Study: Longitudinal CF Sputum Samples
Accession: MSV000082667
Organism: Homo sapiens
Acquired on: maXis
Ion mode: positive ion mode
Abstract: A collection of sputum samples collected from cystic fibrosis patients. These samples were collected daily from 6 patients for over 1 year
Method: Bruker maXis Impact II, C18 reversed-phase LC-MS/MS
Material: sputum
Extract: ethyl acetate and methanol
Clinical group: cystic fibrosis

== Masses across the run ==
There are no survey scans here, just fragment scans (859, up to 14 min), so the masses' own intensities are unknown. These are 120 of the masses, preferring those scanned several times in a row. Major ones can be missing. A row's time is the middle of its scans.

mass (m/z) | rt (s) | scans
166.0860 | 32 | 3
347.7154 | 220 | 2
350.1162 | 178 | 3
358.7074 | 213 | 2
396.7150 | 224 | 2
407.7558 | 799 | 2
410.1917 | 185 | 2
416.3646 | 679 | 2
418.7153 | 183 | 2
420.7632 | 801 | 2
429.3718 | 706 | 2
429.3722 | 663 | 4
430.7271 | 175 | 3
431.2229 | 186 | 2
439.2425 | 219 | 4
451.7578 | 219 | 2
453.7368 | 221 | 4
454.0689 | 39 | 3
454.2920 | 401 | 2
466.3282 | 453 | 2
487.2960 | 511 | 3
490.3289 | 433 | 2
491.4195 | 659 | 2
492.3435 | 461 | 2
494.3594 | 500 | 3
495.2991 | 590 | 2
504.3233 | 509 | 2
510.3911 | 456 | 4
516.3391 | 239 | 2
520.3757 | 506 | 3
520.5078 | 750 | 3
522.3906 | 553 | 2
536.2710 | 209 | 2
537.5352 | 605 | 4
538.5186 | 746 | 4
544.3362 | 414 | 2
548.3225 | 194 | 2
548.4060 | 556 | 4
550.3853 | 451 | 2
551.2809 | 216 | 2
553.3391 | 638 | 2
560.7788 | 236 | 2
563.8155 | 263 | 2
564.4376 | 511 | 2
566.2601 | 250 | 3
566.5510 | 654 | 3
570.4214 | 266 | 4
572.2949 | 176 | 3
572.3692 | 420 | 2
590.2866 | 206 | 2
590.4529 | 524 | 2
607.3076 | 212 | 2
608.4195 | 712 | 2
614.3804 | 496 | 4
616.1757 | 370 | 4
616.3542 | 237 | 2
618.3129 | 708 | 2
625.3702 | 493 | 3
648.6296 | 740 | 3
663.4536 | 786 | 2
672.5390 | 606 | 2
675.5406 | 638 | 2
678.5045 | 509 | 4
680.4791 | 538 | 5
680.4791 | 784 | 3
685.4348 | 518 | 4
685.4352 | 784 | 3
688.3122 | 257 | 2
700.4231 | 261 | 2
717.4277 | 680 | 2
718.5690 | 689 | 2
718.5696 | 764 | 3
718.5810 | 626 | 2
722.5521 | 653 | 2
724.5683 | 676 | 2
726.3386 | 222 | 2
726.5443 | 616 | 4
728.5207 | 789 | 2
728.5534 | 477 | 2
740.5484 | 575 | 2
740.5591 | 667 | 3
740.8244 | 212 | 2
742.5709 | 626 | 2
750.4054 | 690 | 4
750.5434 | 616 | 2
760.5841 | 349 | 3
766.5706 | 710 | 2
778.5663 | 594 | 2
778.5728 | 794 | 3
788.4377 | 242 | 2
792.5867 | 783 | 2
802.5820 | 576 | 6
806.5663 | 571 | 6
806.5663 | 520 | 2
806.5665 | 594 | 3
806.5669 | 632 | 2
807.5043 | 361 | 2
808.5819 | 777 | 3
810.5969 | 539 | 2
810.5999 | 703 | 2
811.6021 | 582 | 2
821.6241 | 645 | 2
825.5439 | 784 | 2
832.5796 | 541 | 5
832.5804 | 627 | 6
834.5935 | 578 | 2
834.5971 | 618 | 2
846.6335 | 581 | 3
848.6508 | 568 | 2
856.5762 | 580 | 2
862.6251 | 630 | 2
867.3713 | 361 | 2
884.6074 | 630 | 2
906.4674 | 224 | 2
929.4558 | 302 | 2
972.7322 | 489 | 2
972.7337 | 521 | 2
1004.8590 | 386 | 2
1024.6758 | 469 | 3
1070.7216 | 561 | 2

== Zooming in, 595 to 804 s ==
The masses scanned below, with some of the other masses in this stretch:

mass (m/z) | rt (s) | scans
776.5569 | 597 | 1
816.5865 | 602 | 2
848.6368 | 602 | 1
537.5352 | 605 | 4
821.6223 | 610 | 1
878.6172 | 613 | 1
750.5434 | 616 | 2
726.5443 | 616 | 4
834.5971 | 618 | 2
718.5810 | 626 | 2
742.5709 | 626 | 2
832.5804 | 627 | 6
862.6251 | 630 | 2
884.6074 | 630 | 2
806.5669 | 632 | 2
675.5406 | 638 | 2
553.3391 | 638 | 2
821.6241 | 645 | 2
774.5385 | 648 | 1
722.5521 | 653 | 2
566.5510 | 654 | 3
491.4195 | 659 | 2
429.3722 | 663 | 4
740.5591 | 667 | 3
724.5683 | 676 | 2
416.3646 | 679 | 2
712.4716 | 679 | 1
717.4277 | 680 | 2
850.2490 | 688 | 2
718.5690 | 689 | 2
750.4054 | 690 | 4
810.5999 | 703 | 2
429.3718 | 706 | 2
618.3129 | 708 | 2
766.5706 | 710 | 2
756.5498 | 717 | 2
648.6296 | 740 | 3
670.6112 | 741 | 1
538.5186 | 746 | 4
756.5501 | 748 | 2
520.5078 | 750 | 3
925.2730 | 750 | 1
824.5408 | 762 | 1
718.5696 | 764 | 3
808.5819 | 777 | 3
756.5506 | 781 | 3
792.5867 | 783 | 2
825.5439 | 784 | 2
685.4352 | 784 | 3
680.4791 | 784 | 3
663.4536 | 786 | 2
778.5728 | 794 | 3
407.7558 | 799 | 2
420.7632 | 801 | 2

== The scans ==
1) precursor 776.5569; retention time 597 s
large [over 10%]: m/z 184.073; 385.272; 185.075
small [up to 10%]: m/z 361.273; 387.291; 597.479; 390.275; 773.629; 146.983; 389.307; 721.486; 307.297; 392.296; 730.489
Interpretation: Best ion formula, uncertain: C45H79NO7P+.

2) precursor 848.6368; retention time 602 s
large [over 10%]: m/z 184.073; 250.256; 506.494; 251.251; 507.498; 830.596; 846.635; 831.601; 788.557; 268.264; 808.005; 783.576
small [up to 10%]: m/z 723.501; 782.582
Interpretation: A weak lead: PS 40:0, C46H90NO10P, [M+H]+.

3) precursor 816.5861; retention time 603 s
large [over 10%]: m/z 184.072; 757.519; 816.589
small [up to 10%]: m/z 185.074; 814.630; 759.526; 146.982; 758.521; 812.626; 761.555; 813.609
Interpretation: Best ion formula, uncertain: C46H84NNaO7P+.

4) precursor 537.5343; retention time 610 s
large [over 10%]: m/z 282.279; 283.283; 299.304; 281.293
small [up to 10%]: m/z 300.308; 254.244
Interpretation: [M+H]+ of C34H68N2O2; a weak lead is N-[2-(hexadecanoylamino)ethyl]hexadecanamide, CCCCCCCCCCCCCCCC(=O)NCCNC(=O)CCCCCCCCCCCCCCC or something close to it. This scan alone may not settle the call.

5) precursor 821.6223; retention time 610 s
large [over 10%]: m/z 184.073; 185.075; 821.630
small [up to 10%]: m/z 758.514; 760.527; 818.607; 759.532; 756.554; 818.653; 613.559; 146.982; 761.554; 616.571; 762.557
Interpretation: Likely the lipid PC O-40:6 (C48H86NO7P, [M+H]+). What was isolated is the M+1 isotope of that ion.

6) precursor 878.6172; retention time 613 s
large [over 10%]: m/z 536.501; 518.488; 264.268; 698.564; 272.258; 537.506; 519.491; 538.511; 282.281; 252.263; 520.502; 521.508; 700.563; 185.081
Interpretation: The ion is C46H88NO14+. This scan alone may not settle the call.

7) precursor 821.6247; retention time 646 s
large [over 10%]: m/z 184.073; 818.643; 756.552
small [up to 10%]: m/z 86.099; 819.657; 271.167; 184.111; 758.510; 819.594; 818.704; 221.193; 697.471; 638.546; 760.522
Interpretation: A weak lead: PC O-40:6, C48H86NO7P, [M+H]+. What was isolated is the M+1 isotope of that ion.

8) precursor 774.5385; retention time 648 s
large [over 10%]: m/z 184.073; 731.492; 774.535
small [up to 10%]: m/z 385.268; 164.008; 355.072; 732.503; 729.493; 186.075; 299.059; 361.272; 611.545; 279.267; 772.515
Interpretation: Best ion formula, uncertain: C45H77NO7P+. This scan alone may not settle the call.

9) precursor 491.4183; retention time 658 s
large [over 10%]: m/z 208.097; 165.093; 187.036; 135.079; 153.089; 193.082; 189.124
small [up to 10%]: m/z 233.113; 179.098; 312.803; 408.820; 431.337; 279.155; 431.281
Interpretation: Best ion formula, uncertain: C30H55N2O3+. This scan alone may not settle the call. Some main peaks are unassigned, so the spectrum may be mixed.

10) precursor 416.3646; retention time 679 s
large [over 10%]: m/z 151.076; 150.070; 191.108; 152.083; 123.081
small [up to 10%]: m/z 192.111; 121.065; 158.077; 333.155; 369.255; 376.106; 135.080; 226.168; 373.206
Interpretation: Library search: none. Candidate ion formulas, none certain: C24H51NO2P+, score 0.12. Small ions: 121.065 C8H9O+.

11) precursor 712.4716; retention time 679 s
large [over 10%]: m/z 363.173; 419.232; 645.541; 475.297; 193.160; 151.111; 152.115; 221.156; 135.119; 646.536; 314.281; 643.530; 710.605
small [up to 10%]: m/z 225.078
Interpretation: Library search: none. Formula: undetermined. Small ions: 151.111 C10H15O+.

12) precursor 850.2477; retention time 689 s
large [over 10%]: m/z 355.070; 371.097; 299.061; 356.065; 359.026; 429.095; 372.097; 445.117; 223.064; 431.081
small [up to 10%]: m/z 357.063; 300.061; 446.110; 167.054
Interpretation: Likely siloxane background ion.

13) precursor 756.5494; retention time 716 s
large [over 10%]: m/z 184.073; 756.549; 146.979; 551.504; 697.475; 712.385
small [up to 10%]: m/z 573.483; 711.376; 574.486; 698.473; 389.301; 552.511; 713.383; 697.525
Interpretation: Likely the lipid PC 34:3 (C42H78NO8P, [M+H]+). This scan alone may not settle the call.

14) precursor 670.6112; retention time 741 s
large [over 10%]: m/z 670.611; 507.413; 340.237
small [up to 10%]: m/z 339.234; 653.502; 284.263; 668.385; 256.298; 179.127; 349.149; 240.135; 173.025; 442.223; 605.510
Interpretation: The ion is C42H81NNaO3+. Another ion of the same compound would help confirm this.

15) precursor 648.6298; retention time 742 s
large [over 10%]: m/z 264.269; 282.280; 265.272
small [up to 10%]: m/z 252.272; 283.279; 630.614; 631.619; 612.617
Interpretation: Lipid: Cer 18:1;O2/24:1 (C42H81NO3, [M+H]+).

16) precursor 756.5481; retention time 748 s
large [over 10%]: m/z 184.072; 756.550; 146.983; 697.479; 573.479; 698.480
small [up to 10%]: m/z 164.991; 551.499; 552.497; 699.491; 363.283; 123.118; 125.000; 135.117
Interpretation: Best ion formula, uncertain: C40H80NNaO8P+. This scan alone may not settle the call.

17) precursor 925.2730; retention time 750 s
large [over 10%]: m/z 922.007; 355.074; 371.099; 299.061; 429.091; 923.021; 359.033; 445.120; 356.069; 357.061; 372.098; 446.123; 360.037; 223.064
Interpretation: Likely siloxane background ion.

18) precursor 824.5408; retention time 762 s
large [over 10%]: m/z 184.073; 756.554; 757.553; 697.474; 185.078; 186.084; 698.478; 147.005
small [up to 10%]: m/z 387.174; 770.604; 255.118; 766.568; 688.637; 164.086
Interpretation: Best ion formula, uncertain: C45H79NO10P+.

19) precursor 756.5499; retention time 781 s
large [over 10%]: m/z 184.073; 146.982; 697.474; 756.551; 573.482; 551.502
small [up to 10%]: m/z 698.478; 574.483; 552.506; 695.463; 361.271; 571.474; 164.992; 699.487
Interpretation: C42H79NO8P+; most likely C42H78NO8P as [M+H]+. No structure assigned. Likely class: Glycerophospholipids.

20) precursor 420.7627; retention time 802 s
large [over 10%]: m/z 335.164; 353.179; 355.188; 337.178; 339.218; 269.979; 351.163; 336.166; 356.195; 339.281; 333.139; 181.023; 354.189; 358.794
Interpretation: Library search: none. Formula: undetermined.

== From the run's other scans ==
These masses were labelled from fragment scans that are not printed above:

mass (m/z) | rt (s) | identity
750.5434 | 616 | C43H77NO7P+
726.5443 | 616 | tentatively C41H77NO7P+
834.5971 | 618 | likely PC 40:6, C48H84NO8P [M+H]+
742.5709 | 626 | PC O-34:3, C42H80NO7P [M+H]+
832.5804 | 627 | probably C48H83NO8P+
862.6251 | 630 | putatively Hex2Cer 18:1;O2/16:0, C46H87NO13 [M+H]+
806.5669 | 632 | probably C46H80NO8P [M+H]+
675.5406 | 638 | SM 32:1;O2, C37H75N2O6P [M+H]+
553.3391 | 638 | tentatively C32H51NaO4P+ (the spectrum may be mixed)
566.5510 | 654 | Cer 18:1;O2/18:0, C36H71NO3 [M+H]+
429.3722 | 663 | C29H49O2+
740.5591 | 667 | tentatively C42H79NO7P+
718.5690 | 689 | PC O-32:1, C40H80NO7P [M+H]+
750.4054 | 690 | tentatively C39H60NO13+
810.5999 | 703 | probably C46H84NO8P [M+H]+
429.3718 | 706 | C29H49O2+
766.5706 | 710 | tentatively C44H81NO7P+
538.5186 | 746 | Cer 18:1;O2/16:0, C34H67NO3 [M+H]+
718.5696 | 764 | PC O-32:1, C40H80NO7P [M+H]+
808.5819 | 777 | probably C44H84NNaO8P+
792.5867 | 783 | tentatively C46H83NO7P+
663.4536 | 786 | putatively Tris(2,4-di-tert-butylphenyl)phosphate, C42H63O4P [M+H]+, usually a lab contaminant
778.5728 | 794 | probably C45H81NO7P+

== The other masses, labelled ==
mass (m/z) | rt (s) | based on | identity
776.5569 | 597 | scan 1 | tentatively C45H79NO7P+
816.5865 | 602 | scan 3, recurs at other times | tentatively C46H84NNaO7P+ (perhaps background, or a peak's tail)
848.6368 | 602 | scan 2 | tentatively PS 40:0, C46H90NO10P [M+H]+
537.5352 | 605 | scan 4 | tentatively N-[2-(hexadecanoylamino)ethyl]hexadecanamide or an isomer, C34H68N2O2 [M+H]+, usually a lab contaminant
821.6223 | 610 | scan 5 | perhaps an isotope peak of C48H87NO7P+
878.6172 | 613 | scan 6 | probably C46H88NO14+
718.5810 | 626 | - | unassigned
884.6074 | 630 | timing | probably [M+Na]+ of the molecule that gives 862.6251 (putatively Hex2Cer 18:1;O2/16:0)
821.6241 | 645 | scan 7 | perhaps an isotope peak of C48H87NO7P+
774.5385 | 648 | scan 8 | tentatively C45H77NO7P+
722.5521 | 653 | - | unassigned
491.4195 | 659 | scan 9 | tentatively C30H55N2O3+ (the spectrum may be mixed)
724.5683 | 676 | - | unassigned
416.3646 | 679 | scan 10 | unassigned
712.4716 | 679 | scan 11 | unassigned
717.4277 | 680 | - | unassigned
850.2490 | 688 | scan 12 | probably a siloxane background ion
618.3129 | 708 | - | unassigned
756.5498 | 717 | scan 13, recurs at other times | likely PC 34:3, C42H78NO8P [M+H]+ (perhaps background, or a peak's tail)
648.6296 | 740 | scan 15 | Cer 18:1;O2/24:1, C42H81NO3 [M+H]+
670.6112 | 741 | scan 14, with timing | probably [M+Na]+ of the molecule that gives 648.6296 (Cer 18:1;O2/24:1)
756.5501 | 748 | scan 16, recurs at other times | tentatively C40H80NNaO8P+ (perhaps background, or a peak's tail)
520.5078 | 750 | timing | probably [M+H-H2O]+ of the molecule that gives 538.5186 (Cer 18:1;O2/16:0)
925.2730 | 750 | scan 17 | probably a siloxane background ion
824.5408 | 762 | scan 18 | tentatively C45H79NO10P+
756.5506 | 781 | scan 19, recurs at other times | probably C42H78NO8P [M+H]+ (perhaps background, or a peak's tail)
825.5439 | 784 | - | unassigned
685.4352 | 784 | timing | probably [M+Na]+ of the molecule that gives 663.4536 (putatively Tris(2,4-di-tert-butylphenyl)phosphate), usually a lab contaminant
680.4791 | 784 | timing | probably [M+NH4]+ of the molecule that gives 663.4536 (putatively Tris(2,4-di-tert-butylphenyl)phosphate), usually a lab contaminant
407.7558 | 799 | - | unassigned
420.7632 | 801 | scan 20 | unassigned

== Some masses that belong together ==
- At 630 s, 2 masses probably come from one molecule, putatively Hex2Cer 18:1;O2/16:0 (C46H87NO13): 862.6251 [M+H]+ and 884.6074 [M+Na]+.
- At 740 s, 2 masses probably come from one molecule, Cer 18:1;O2/24:1 (C42H81NO3): 648.6296 [M+H]+ and 670.6112 [M+Na]+.
- At 746 s, 2 masses probably come from one molecule, Cer 18:1;O2/16:0 (C34H67NO3): 538.5186 [M+H]+ and 520.5078 [M+H-H2O]+.
- At 786 s, 3 masses probably come from one molecule, putatively Tris(2,4-di-tert-butylphenyl)phosphate (C42H63O4P), usually a lab contaminant: 663.4536 [M+H]+, 685.4352 [M+Na]+ and 680.4791 [M+NH4]+.